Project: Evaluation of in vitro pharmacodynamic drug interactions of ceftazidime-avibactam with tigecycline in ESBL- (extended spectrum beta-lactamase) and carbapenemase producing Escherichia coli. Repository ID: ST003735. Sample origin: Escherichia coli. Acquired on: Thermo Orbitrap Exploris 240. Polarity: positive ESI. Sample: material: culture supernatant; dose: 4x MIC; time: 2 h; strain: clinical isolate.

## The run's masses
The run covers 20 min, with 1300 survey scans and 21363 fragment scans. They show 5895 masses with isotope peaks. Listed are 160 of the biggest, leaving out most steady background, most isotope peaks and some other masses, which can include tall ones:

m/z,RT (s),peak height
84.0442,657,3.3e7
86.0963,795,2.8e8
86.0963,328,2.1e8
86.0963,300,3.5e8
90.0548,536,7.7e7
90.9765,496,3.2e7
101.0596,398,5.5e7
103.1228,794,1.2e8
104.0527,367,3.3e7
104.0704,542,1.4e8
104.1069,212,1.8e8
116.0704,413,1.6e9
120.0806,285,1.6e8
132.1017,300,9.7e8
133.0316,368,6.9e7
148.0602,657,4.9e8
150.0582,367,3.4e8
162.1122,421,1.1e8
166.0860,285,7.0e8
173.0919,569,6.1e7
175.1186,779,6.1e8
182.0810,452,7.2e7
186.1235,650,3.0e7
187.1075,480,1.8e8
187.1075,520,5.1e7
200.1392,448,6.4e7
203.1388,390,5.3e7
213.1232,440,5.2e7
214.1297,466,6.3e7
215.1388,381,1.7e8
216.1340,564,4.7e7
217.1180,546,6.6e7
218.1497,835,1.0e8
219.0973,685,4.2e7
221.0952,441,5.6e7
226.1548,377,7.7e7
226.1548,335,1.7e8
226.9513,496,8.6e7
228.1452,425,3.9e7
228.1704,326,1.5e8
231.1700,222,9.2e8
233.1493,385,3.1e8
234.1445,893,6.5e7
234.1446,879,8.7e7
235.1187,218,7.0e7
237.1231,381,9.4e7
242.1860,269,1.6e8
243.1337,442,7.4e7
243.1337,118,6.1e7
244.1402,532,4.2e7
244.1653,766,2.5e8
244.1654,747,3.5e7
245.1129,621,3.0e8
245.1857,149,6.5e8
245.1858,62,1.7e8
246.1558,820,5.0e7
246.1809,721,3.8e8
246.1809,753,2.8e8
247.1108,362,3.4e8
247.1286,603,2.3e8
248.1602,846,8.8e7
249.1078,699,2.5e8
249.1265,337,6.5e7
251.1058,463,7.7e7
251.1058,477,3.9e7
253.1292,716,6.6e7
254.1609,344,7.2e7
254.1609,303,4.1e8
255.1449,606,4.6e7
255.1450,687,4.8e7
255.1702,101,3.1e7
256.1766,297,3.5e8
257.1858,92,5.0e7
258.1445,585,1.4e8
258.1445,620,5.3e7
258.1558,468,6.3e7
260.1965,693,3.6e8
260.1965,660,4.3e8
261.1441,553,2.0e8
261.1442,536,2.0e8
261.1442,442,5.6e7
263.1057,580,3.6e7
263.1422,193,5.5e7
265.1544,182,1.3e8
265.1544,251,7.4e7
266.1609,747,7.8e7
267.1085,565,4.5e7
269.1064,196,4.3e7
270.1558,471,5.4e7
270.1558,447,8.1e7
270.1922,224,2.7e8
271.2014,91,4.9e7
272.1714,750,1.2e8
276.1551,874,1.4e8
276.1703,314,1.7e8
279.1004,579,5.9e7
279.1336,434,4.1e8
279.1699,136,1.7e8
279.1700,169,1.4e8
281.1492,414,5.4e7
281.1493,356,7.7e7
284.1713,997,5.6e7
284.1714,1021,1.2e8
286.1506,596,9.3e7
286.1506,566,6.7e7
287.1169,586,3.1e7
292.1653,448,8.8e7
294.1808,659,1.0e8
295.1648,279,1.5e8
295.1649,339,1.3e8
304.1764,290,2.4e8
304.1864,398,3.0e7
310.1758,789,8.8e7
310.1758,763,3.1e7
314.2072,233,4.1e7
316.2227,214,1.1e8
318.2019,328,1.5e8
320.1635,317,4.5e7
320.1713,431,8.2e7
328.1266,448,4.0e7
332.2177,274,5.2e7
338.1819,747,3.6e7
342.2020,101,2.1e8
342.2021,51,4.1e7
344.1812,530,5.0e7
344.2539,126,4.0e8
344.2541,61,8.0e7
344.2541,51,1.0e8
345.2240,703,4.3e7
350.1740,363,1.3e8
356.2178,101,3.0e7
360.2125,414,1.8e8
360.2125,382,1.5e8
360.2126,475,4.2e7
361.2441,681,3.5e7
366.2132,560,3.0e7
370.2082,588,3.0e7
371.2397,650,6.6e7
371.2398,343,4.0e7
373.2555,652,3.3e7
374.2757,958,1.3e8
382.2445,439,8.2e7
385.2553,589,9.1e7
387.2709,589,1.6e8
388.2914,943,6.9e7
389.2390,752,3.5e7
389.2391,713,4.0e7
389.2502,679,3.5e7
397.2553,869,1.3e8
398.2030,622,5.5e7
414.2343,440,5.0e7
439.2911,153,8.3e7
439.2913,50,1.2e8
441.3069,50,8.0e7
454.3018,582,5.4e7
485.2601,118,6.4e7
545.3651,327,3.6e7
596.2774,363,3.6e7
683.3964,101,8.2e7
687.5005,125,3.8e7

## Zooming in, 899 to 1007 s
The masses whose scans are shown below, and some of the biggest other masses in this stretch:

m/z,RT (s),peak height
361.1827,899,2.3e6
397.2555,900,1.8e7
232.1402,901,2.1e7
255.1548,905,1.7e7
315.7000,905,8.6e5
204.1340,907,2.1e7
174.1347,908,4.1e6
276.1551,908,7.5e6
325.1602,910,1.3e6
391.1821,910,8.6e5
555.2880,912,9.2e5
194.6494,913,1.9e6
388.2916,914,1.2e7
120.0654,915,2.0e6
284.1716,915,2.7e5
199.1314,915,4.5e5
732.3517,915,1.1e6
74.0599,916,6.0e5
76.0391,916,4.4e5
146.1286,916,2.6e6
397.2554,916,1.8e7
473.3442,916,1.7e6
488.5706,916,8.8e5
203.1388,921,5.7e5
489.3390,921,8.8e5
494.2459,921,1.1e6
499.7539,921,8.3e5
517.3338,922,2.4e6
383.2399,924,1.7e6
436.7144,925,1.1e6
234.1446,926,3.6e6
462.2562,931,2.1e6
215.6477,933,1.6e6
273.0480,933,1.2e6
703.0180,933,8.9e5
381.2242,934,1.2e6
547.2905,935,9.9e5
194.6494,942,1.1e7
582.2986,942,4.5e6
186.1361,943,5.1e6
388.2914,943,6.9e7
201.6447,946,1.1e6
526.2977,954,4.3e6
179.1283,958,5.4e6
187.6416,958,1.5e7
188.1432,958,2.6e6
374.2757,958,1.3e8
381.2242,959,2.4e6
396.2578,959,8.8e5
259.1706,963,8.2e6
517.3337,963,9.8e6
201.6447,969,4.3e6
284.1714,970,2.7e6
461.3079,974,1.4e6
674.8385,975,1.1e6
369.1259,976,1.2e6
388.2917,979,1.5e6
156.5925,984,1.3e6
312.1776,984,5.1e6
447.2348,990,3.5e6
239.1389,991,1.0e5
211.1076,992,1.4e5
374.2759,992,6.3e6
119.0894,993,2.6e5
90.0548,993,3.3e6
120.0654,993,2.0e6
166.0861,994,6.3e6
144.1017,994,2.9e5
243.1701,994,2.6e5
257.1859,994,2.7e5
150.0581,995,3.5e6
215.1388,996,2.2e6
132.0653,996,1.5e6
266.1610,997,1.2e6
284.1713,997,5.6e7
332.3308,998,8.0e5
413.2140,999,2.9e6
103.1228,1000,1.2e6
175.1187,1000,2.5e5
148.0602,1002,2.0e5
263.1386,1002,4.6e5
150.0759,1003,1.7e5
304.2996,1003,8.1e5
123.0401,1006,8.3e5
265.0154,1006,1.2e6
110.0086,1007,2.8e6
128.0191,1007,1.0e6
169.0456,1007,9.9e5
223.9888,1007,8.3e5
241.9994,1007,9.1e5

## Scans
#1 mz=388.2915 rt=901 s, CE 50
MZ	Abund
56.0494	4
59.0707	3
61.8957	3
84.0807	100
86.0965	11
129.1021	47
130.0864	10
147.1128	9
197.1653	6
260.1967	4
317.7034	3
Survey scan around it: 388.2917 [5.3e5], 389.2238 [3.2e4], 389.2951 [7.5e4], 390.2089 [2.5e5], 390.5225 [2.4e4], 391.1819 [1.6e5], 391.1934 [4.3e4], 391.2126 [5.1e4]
C18H38N5O4+; most likely C18H37N5O4 as [M+H]+. No structure assigned.
Assigned peaks: 260.1967 C12H26N3O3+ (C6H12N2O lost); 197.1653 C11H21N2O+ (C7H17N3O3 lost); 147.1128 C6H15N2O2+; 130.0864 C6H12NO2+; 129.1021 C6H13N2O+; 86.0965 C5H12N+; 84.0807 C5H10N+; 56.0494 C3H6N+
Structure candidates for C18H37N5O4 [M+H]+, most likely first: 0.13 lysylleucyllysine, CC(C)CC(NC(=O)C(N)CCCCN)C(=O)NC(CCCCN)C(=O)O; 0.04 leucyllysyllysine, CC(C)CC(N)C(=O)NC(CCCCN)C(=O)NC(CCCCN)C(=O)O; 0.04 lysylisoleucyllysine, CCC(C)C(NC(=O)C(N)CCCCN)C(=O)NC(CCCCN)C(=O)O; 0.79 none of these

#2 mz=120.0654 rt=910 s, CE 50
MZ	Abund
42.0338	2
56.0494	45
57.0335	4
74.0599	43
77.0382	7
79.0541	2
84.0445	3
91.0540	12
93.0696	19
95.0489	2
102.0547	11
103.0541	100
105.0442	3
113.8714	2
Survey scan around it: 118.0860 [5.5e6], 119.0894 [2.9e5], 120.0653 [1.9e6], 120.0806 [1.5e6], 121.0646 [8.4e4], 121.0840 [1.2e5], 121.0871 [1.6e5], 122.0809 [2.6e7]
The ion is C4H10NO3+.

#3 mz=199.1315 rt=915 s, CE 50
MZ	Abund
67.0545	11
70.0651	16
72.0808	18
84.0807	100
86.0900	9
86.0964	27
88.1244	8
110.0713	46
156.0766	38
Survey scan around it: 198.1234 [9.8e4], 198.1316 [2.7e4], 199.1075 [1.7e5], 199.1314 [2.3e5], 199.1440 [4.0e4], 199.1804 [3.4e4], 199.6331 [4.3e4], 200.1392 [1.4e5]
Small ions: 156.0766 C6H10N3O2+, 110.0713 C5H8N3+, 67.0545 C5H7+. Often a marker: 110.0713 (histidine immonium); isomers are possible. The spectrum may be mixed.

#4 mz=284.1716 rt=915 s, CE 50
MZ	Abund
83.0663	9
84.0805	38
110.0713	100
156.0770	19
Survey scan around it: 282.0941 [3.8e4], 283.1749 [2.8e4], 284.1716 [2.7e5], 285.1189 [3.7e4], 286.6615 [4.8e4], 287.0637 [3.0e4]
[M+H]+ of C12H21N5O3; probably lysylhistidine, NCCCCC(N)C(=O)NC(Cc1cnc[nH]1)C(=O)O or a near isomer. Class: Carboxylic acids and derivatives.
Assigned peaks: 156.0770 C6H10N3O2+ (C6H12N2O lost); 110.0713 C5H8N3+ (C7H14N2O3 lost); 84.0805 C5H10N+

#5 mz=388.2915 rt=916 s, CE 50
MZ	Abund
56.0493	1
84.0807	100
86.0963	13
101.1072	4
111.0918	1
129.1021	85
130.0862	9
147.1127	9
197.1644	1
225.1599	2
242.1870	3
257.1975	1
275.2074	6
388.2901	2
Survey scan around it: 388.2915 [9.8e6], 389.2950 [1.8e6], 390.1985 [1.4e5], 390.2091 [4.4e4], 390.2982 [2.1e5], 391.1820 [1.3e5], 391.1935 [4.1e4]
C18H38N5O4+; most likely C18H37N5O4 as [M+H]+. No structure assigned.
Assigned peaks: 388.2901 C18H38N5O4+ precursor; 275.2074 C12H27N4O3+ (C6H11NO lost); 147.1127 C6H15N2O2+; 130.0862 C6H12NO2+; 129.1021 C6H13N2O+; 86.0963 C5H12N+; 84.0807 C5H10N+
Structure candidates for C18H37N5O4 [M+H]+, most likely first: 0.13 lysylleucyllysine, CC(C)CC(NC(=O)C(N)CCCCN)C(=O)NC(CCCCN)C(=O)O; 0.04 leucyllysyllysine, CC(C)CC(N)C(=O)NC(CCCCN)C(=O)NC(CCCCN)C(=O)O; 0.04 lysylisoleucyllysine, CCC(C)C(NC(=O)C(N)CCCCN)C(=O)NC(CCCCN)C(=O)O; 0.79 none of these

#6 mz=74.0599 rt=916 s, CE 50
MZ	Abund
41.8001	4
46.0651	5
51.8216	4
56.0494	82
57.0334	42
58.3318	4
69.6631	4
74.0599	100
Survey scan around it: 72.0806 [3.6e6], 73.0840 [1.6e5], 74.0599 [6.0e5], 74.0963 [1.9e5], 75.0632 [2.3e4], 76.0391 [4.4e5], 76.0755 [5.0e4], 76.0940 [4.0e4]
C3H8NO+; most likely C3H7NO as [M+H]+. No structure assigned.
Assigned peaks: 74.0599 C3H8NO+ precursor; 57.0334 C3H5O+ (NH3 lost); 56.0494 C3H6N+ (H2O lost); 46.0651 C2H8N+ (CO lost)
Structure candidates for C3H7NO [M+H]+, most likely first: 0.39 Aminoacetone, CC(=O)CN; 0.09 Propanamide, CCC(N)=O; 0.03 2-aminoprop-2-en-1-ol, C=C(N)CO; 0.49 none of these

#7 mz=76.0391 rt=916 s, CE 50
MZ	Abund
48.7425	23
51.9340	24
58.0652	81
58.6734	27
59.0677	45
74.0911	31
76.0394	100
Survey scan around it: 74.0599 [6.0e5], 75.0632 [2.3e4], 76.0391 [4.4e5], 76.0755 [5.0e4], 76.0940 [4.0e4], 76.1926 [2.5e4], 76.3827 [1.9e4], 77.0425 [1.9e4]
Ion formula probably C2H6NO2+. Much of the strong signal is not assigned to this ion.

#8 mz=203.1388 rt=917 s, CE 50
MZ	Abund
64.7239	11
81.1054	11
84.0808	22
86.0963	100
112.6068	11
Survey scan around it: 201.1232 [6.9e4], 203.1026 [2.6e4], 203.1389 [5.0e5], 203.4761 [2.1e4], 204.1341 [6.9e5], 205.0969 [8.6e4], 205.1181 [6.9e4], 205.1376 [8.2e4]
The ion is C9H19N2O3+.
Assigned peaks: 86.0963 C5H12N+ (C4H7NO3 lost); 84.0808 C5H10N+ (C4H9NO3 lost)
Structure candidates for C9H18N2O3 [M+H]+, most likely first: 0.09 Leu-ala, CC(C)CC(N)C(=O)NC(C)C(=O)O; 0.05 Ala-Leu, CC(C)CC(NC(=O)C(C)N)C(=O)O; 0.03 Ala-Ile, CCC(C)C(NC(=O)C(C)N)C(=O)O; 0.83 none of these

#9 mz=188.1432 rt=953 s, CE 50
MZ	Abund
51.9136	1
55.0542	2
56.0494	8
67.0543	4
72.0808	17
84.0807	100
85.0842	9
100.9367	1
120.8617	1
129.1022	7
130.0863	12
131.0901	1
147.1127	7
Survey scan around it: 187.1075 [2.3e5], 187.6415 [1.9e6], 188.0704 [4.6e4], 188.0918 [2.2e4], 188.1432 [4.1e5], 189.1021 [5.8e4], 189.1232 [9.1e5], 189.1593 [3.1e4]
C13H18N+; most likely C13H17N as [M+H]+. No structure assigned.
Assigned peaks: 84.0807 C5H10N+ (C8H8 lost); 72.0808 C4H10N+ (C9H8 lost); 67.0543 C5H7+ (C8H11N lost); 56.0494 C3H6N+ (C10H12 lost)
Structure candidates for C13H17N [M+H]+, most likely first: 0.17 5-methyl-1-[(1S)-1-phenylethyl]-2,3-dihydropyrrole, CC1=CCCN1C(C)c1ccccc1; 0.06 3-methyl-2-prop-2-enyl-3,4-dihydro-1H-isoquinoline, C=CCN1Cc2ccccc2CC1C; 0.04 4-(2-ethenylphenyl)piperidine, C=Cc1ccccc1C1CCNCC1; 0.73 none of these

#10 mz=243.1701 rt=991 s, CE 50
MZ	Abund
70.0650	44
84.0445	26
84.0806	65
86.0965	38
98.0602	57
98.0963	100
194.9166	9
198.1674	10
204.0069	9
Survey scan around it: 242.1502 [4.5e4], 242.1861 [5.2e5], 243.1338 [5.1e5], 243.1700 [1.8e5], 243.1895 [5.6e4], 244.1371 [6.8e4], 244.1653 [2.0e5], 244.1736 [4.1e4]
The ion is C12H23N2O3+.
Assigned peaks: 98.0963 C6H12N+ (C6H11NO3 lost); 98.0602 C5H8NO+ (C7H15NO2 lost); 86.0965 C5H12N+ (C7H11NO3 lost); 84.0806 C5H10N+ (C7H13NO3 lost); 84.0445 C4H6NO+ (C8H17NO2 lost); 70.0650 C4H8N+ (C8H15NO3 lost)

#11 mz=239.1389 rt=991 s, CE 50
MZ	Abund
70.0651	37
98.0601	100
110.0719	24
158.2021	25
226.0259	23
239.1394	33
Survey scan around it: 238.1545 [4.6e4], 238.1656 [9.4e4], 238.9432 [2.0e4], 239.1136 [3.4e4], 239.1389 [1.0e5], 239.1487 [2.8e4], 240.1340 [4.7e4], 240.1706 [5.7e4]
The ion is C12H19N2O3+.
Assigned peaks: 239.1394 C12H19N2O3+ precursor; 98.0601 C5H8NO+ (C7H11NO2 lost); 70.0651 C4H8N+ (C8H11NO3 lost)

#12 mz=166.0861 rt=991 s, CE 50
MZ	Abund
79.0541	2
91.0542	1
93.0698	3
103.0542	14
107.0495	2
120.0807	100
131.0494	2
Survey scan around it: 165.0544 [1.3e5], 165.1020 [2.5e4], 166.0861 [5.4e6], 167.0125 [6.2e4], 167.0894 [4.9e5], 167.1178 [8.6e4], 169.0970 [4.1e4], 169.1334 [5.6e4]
Level 2: Phenylalanine | C9H11NO2 | [M+H]+ | NC(Cc1ccccc1)C(=O)O.
Assigned peaks: 131.0494 C9H7O+ (H2O + NH3 lost); 120.0807 C8H10N+ (CH2O2 lost); 107.0495 C7H7O+ (C2H5NO lost); 103.0542 C8H7+ (CH5NO2 lost); 93.0698 C7H9+ (C2H3NO2 lost); 91.0542 C7H7+ (C2H5NO2 lost); 79.0541 C6H7+ (C3H5NO2 lost)

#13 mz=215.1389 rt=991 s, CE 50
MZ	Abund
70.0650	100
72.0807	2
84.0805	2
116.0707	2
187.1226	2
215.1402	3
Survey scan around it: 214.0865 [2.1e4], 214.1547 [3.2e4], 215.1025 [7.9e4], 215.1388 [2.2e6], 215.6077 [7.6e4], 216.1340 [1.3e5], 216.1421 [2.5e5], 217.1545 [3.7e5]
C10H19N2O3+; most likely C10H18N2O3 as [M+H]+. No structure assigned.
Assigned peaks: 215.1402 C10H19N2O3+ precursor; 70.0650 C4H8N+ (C6H11NO3 lost)
Structure candidates for C10H18N2O3 [M+H]+, most likely first: 0.41 H-Pro-Val-OH, CC(C)C(NC(=O)C1CCCN1)C(=O)O; 0.59 none of these

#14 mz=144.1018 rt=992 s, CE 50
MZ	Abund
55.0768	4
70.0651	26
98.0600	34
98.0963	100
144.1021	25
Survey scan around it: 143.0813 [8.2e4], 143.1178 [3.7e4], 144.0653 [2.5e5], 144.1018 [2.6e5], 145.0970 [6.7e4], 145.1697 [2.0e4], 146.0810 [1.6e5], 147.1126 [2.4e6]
The ion is C7H14NO2+.
Assigned peaks: 144.1021 C7H14NO2+ precursor; 98.0963 C6H12N+ (CH2O2 lost); 98.0600 C5H8NO+ (C2H6O lost); 70.0651 C4H8N+ (C3H6O2 lost)

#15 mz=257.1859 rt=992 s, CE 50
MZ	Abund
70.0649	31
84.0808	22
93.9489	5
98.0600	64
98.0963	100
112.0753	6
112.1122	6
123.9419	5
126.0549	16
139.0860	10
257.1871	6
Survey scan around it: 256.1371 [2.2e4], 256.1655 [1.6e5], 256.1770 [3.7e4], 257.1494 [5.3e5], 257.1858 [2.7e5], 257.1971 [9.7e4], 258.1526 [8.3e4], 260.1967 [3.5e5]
The ion is C13H25N2O3+. Class: Carboxylic acids and derivatives.
Assigned peaks: 257.1871 C13H25N2O3+ precursor; 139.0860 C7H11N2O+ (C6H14O2 lost); 126.0549 C6H8NO2+ (C7H17NO lost); 112.1122 C7H14N+ (C6H11NO3 lost); 112.0753 C6H10NO+ (C7H15NO2 lost); 98.0963 C6H12N+ (C7H13NO3 lost); 98.0600 C5H8NO+ (C8H17NO2 lost); 84.0808 C5H10N+ (C8H15NO3 lost); 70.0649 C4H8N+ (C9H17NO3 lost)

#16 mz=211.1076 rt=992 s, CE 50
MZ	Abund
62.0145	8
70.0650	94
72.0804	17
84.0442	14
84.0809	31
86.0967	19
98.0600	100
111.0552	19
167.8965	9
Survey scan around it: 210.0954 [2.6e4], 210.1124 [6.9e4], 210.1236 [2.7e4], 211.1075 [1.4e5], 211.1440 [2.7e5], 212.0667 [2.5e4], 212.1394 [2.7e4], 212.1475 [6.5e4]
The ion is C10H15N2O3+.
Assigned peaks: 111.0552 C5H7N2O+ (C5H8O2 lost); 98.0600 C5H8NO+ (C5H7NO2 lost); 86.0967 C5H12N+ (C5H3NO3 lost); 84.0809 C5H10N+ (C5H5NO3 lost); 84.0442 C4H6NO+ (C6H9NO2 lost); 72.0804 C4H10N+ (C6H5NO3 lost); 70.0650 C4H8N+ (C6H7NO3 lost)
Structure candidates for C10H14N2O3 [M+H]+, most likely first: 0.10 Cyclic-Pro-hyp, O=C1C2CC(O)CN2C(=O)C2CCCN12; 0.90 none of these

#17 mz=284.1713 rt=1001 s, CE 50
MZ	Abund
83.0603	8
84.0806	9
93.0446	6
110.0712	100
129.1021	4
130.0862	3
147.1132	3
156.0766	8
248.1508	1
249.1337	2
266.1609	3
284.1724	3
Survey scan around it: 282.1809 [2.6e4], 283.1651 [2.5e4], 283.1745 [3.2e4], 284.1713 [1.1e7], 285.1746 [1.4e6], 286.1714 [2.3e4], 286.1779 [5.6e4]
Tentatively Histidinyl-Lysine, NCCCCC(NC(=O)C(N)Cc1c[nH]cn1)C(=O)O or a related isomer (C12H21N5O3, [M+H]+).
Assigned peaks: 284.1724 C12H22N5O3+ precursor; 156.0766 C6H10N3O2+ (C6H12N2O lost); 129.1021 C6H13N2O+ (C6H9N3O2 lost); 110.0712 C5H8N3+ (C7H14N2O3 lost); 93.0446 C5H5N2+ (C7H17N3O3 lost); 84.0806 C5H10N+; 83.0603 C4H7N2+
Structure candidates for C12H21N5O3 [M+H]+, most likely first: 0.33 Histidinyl-Lysine, NCCCCC(NC(=O)C(N)Cc1c[nH]cn1)C(=O)O; 0.14 lysylhistidine, NCCCCC(N)C(=O)NC(Cc1cnc[nH]1)C(=O)O; 0.53 none of these

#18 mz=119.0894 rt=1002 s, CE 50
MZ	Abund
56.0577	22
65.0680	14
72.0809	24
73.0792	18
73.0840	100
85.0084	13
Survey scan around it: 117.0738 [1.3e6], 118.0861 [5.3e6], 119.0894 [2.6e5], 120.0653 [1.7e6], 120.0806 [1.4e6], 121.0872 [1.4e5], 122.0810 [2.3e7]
Losses from the precursor: CH2O2 to 73.0840.

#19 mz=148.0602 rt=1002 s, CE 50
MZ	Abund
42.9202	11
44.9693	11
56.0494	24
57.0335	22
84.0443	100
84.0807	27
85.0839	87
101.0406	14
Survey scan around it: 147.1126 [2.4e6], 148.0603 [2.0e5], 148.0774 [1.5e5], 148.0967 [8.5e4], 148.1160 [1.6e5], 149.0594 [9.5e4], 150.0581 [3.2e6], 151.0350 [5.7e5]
[M+H]+ of C5H9NO4, probably glutamic acid, NC(CCC(=O)O)C(=O)O. The spectrum may be mixed.

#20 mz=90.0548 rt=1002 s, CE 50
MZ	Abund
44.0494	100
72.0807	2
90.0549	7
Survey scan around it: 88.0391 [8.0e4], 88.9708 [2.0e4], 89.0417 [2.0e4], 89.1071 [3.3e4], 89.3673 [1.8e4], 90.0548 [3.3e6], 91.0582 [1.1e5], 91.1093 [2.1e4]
[M+H]+ of C3H7NO2; best candidate, uncertain: Alanine, CC(N)C(=O)O.
Assigned peaks: 90.0549 C3H8NO2+ precursor; 44.0494 C2H6N+ (CH2O2 lost)
Structure candidates for C3H7NO2 [M+H]+, most likely first: 0.51 Alanine, CC(N)C(=O)O; 0.13 Sarcosine, CNCC(=O)O; 0.36 none of these

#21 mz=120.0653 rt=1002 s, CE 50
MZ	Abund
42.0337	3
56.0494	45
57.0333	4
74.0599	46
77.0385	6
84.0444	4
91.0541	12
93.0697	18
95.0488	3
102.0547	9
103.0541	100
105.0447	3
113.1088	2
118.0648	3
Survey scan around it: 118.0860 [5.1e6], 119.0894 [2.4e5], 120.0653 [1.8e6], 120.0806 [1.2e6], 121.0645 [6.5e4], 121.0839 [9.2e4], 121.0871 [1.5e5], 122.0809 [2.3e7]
The ion is C4H10NO3+.

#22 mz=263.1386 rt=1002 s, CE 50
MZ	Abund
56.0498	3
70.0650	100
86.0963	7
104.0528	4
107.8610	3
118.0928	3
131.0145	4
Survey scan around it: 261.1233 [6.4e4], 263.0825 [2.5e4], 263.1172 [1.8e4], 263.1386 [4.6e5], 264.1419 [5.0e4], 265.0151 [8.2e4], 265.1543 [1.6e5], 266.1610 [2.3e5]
C14H19N2O3+; most likely C14H18N2O3 as [M+H]+. No structure assigned. A better scan would help confirm this.
Assigned peaks: 86.0963 C5H12N+ (C9H7NO3 lost); 70.0650 C4H8N+ (C10H11NO3 lost)
Structure candidates for C14H18N2O3 [M+H]+, most likely first: 0.29 Prolylyphenylalanine, O=C(O)C(Cc1ccccc1)NC(=O)C1CCCN1; 0.71 none of these

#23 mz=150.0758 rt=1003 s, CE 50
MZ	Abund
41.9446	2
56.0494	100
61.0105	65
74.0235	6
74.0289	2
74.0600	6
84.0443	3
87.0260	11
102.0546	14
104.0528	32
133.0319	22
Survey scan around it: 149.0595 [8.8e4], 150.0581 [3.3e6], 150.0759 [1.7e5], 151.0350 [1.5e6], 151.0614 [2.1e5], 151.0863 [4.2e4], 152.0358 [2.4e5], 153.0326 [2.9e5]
C5H12NO4+; most likely C5H11NO4 as [M+H]+. No structure assigned. Much of the strong signal is not assigned to this ion. The spectrum may be mixed.

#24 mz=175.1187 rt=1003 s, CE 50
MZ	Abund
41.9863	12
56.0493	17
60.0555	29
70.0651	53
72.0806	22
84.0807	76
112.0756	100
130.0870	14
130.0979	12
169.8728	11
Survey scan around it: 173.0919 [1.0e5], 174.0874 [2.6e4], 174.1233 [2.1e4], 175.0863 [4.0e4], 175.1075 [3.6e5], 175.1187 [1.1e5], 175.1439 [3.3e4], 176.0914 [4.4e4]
[M+H]+ of C6H14N4O2, probably Arginine, NC(N)=NCCCC(N)C(=O)O. The spectrum may be mixed.
Assigned peaks: 130.0979 C5H12N3O+ (CH3NO lost); 84.0807 C5H10N+ (CH5N3O2 lost); 72.0806 C4H10N+ (C2H5N3O2 lost); 70.0651 C4H8N+ (C2H7N3O2 lost); 56.0493 C3H6N+ (C3H9N3O2 lost)
Structure candidates for C6H14N4O2 [M+H]+, most likely first: 0.73 Arginine, NC(N)=NCCCC(N)C(=O)O; 0.27 none of these

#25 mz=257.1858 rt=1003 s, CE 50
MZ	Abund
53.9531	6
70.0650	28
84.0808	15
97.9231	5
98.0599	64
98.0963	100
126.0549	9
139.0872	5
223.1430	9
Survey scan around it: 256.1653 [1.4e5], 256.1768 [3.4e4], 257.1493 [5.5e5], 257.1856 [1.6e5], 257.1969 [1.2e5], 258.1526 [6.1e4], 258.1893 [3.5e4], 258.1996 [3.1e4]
Ion formula probably C13H25N2O3+. The spectrum may be mixed.
Assigned peaks: 223.1430 C12H19N2O2+; 139.0872 C7H11N2O+ (C6H14O2 lost); 126.0549 C6H8NO2+ (C7H17NO lost); 98.0963 C6H12N+ (C7H13NO3 lost); 98.0599 C5H8NO+ (C8H17NO2 lost); 84.0808 C5H10N+ (C8H15NO3 lost); 70.0650 C4H8N+ (C9H17NO3 lost)

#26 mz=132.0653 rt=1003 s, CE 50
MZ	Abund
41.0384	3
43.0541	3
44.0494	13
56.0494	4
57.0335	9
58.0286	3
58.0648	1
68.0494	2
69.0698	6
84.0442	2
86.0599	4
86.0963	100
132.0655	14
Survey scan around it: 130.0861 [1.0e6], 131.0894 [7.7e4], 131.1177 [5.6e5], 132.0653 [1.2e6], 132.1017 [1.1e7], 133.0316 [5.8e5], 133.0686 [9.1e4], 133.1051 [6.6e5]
The ion is C5H10NO3+. Much of the strong signal is not assigned to this ion. The spectrum may be mixed.

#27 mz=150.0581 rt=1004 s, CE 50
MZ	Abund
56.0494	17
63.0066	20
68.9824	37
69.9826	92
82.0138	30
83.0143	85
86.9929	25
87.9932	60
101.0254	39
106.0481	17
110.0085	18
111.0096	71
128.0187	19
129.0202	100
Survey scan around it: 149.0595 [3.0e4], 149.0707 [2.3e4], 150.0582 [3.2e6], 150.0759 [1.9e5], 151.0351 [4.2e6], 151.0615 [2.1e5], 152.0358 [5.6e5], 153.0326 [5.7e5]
Ion formula probably C5H12NO2S+. A better scan would help confirm this. Much of the strong signal is not assigned to this ion.

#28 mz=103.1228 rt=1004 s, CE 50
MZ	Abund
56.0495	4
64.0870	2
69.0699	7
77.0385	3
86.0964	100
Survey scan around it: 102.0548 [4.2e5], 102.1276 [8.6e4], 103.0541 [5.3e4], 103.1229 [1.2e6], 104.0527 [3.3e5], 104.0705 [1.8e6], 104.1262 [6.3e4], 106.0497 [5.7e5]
[M+H]+ of C5H14N2, probably Cadaverine, NCCCCCN.
Assigned peaks: 86.0964 C5H12N+ (NH3 lost); 56.0495 C3H6N+
Structure candidates for C5H14N2 [M+H]+, most likely first: 0.86 Cadaverine, NCCCCCN; 0.14 none of these

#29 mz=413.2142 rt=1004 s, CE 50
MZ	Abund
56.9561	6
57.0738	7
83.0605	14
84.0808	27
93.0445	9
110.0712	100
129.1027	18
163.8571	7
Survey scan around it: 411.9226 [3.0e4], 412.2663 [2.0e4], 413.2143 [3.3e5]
Tentatively NCCCCC(NC(=O)C(N)Cc1cnc[nH]1)C(=O)NC(CCC(=O)O)C(=O)O or a related isomer (C17H28N6O6, [M+H]+). Class: Polypeptides.
Assigned peaks: 129.1027 C6H13N2O+; 110.0712 C5H8N3+; 93.0445 C5H5N2+; 84.0808 C5H10N+; 83.0605 C4H7N2+

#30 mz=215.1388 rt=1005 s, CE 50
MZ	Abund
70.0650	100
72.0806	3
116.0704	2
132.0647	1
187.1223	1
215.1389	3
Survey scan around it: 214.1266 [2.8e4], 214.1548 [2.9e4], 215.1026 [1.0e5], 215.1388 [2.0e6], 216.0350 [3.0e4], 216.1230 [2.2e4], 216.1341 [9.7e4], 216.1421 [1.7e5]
[M+H]+ of C10H18N2O3; probably H-Pro-Val-OH, CC(C)C(NC(=O)C1CCCN1)C(=O)O or a near isomer.
Assigned peaks: 215.1389 C10H19N2O3+ precursor; 70.0650 C4H8N+ (C6H11NO3 lost)

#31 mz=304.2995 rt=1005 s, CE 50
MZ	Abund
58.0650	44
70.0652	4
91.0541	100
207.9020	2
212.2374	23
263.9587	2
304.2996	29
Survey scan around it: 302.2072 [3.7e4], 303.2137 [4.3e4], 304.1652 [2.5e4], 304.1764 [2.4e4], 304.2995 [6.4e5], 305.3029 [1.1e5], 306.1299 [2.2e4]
The ion is C21H38N+.
Assigned peaks: 304.2996 C21H38N+ precursor; 212.2374 C14H30N+ (C7H8 lost); 91.0541 C7H7+; 58.0650 C3H8N+

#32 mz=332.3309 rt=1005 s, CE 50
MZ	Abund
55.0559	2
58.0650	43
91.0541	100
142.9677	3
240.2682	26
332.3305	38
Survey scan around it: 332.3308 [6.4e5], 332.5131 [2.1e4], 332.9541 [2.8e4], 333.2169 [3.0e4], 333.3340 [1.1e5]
The ion is C23H42N+.
Assigned peaks: 332.3305 C23H42N+ precursor; 240.2682 C16H34N+ (C7H8 lost); 91.0541 C7H7+; 58.0650 C3H8N+

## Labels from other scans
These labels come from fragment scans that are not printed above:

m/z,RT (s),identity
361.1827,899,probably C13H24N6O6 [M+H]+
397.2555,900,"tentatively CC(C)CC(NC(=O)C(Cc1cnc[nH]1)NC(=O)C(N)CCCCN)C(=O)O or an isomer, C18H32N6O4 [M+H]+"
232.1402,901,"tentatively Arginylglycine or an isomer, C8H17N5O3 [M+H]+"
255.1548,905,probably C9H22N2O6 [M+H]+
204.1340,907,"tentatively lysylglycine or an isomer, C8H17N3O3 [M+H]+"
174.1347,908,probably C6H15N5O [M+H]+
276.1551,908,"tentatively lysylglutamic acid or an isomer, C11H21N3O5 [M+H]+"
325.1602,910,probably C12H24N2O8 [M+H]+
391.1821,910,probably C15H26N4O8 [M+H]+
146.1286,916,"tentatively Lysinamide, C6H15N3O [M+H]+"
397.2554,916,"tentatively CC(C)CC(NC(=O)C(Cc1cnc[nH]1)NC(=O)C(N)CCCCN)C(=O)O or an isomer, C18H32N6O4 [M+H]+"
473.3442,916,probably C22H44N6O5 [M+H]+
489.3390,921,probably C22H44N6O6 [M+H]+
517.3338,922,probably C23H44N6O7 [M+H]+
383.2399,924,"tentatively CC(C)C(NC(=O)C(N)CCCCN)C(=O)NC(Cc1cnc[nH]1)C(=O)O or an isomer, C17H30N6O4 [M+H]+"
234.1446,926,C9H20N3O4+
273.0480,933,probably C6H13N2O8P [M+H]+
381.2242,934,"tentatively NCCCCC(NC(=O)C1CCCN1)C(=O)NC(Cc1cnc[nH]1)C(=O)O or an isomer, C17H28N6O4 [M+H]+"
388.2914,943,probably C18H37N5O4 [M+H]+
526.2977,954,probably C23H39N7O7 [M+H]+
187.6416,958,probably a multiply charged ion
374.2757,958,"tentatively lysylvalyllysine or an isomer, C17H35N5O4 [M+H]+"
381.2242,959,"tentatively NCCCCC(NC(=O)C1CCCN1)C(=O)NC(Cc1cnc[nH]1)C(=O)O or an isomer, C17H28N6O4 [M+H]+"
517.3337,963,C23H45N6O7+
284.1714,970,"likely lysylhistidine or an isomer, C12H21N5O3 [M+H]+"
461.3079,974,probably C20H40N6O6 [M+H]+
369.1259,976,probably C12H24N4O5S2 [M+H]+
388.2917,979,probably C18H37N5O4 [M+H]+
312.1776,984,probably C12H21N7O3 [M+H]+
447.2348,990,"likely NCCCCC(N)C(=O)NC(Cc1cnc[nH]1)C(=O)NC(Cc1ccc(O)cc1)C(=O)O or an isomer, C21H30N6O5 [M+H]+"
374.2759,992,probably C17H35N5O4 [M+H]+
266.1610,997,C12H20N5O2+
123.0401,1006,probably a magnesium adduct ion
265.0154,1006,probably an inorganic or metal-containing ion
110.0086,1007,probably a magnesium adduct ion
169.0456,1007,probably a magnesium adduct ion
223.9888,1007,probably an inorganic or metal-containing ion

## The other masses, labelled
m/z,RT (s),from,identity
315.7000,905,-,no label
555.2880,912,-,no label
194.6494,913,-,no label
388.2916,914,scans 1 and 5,probably C18H37N5O4 [M+H]+
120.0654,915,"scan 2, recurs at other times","probably C4H10NO3+ (perhaps background, or a peak's tail)"
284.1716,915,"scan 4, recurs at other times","likely lysylhistidine or an isomer, C12H21N5O3 [M+H]+ (perhaps background, or a peak's tail)"
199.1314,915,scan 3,no label
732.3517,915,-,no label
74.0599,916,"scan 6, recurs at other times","probably C3H7NO [M+H]+ (perhaps background, or a peak's tail)"
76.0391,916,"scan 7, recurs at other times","tentatively C2H6NO2+ (the spectrum may be mixed) (perhaps background, or a peak's tail)"
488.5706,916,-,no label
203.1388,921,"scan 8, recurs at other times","C9H19N2O3+ (perhaps background, or a peak's tail)"
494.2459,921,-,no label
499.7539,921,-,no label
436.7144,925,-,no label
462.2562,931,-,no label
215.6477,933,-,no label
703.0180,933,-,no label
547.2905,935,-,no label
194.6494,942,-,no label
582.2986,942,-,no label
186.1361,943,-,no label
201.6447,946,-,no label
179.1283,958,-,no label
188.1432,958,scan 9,probably C13H17N [M+H]+
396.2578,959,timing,probably [M+Na]+ of the molecule that gives 374.2757 (tentatively lysylvalyllysine or an isomer)
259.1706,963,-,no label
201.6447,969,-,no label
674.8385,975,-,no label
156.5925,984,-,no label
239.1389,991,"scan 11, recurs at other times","C12H19N2O3+ (perhaps background, or a peak's tail)"
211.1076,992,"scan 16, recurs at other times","C10H15N2O3+ (perhaps background, or a peak's tail)"
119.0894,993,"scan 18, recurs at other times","no label (perhaps background, or a peak's tail)"
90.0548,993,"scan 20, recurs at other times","tentatively Alanine, C3H7NO2 [M+H]+ (perhaps background, or a peak's tail)"
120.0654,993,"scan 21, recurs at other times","probably C4H10NO3+ (perhaps background, or a peak's tail)"
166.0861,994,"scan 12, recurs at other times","putatively Phenylalanine, C9H11NO2 [M+H]+ (perhaps background, or a peak's tail)"
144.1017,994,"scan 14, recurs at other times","C7H14NO2+ (perhaps background, or a peak's tail)"
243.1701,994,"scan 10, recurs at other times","C12H23N2O3+ (perhaps background, or a peak's tail)"
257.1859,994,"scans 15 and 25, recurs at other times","C13H25N2O3+ (perhaps background, or a peak's tail)"
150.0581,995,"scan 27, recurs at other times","tentatively C5H12NO2S+ (the spectrum may be mixed) (perhaps background, or a peak's tail)"
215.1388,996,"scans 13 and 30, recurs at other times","likely H-Pro-Val-OH or an isomer, C10H18N2O3 [M+H]+ (perhaps background, or a peak's tail)"
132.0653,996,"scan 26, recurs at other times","probably C5H10NO3+ (the spectrum may be mixed) (perhaps background, or a peak's tail)"
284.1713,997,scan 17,"tentatively Histidinyl-Lysine or an isomer, C12H21N5O3 [M+H]+"
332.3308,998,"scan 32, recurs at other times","C23H42N+ (perhaps background, or a peak's tail)"
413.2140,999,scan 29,"tentatively NCCCCC(NC(=O)C(N)Cc1cnc[nH]1)C(=O)NC(CCC(=O)O)C(=O)O or an isomer, C17H28N6O6 [M+H]+"
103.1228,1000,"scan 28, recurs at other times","likely Cadaverine, C5H14N2 [M+H]+ (perhaps background, or a peak's tail)"
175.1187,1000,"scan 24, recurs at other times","likely Arginine, C6H14N4O2 [M+H]+ (the spectrum may be mixed) (perhaps background, or a peak's tail)"
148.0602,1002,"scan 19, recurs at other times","likely glutamic acid, C5H9NO4 [M+H]+ (the spectrum may be mixed) (perhaps background, or a peak's tail)"
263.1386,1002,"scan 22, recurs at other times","probably C14H18N2O3 [M+H]+ (perhaps background, or a peak's tail)"
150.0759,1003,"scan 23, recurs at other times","probably C5H11NO4 [M+H]+ (the spectrum may be mixed) (perhaps background, or a peak's tail)"
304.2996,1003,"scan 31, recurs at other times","C21H38N+ (perhaps background, or a peak's tail)"
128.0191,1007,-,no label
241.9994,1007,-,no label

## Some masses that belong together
- At 958 s, 2 masses probably come from one molecule, tentatively lysylvalyllysine or an isomer (C17H35N5O4): 374.2757 [M+H]+ and 396.2578 [M+Na]+.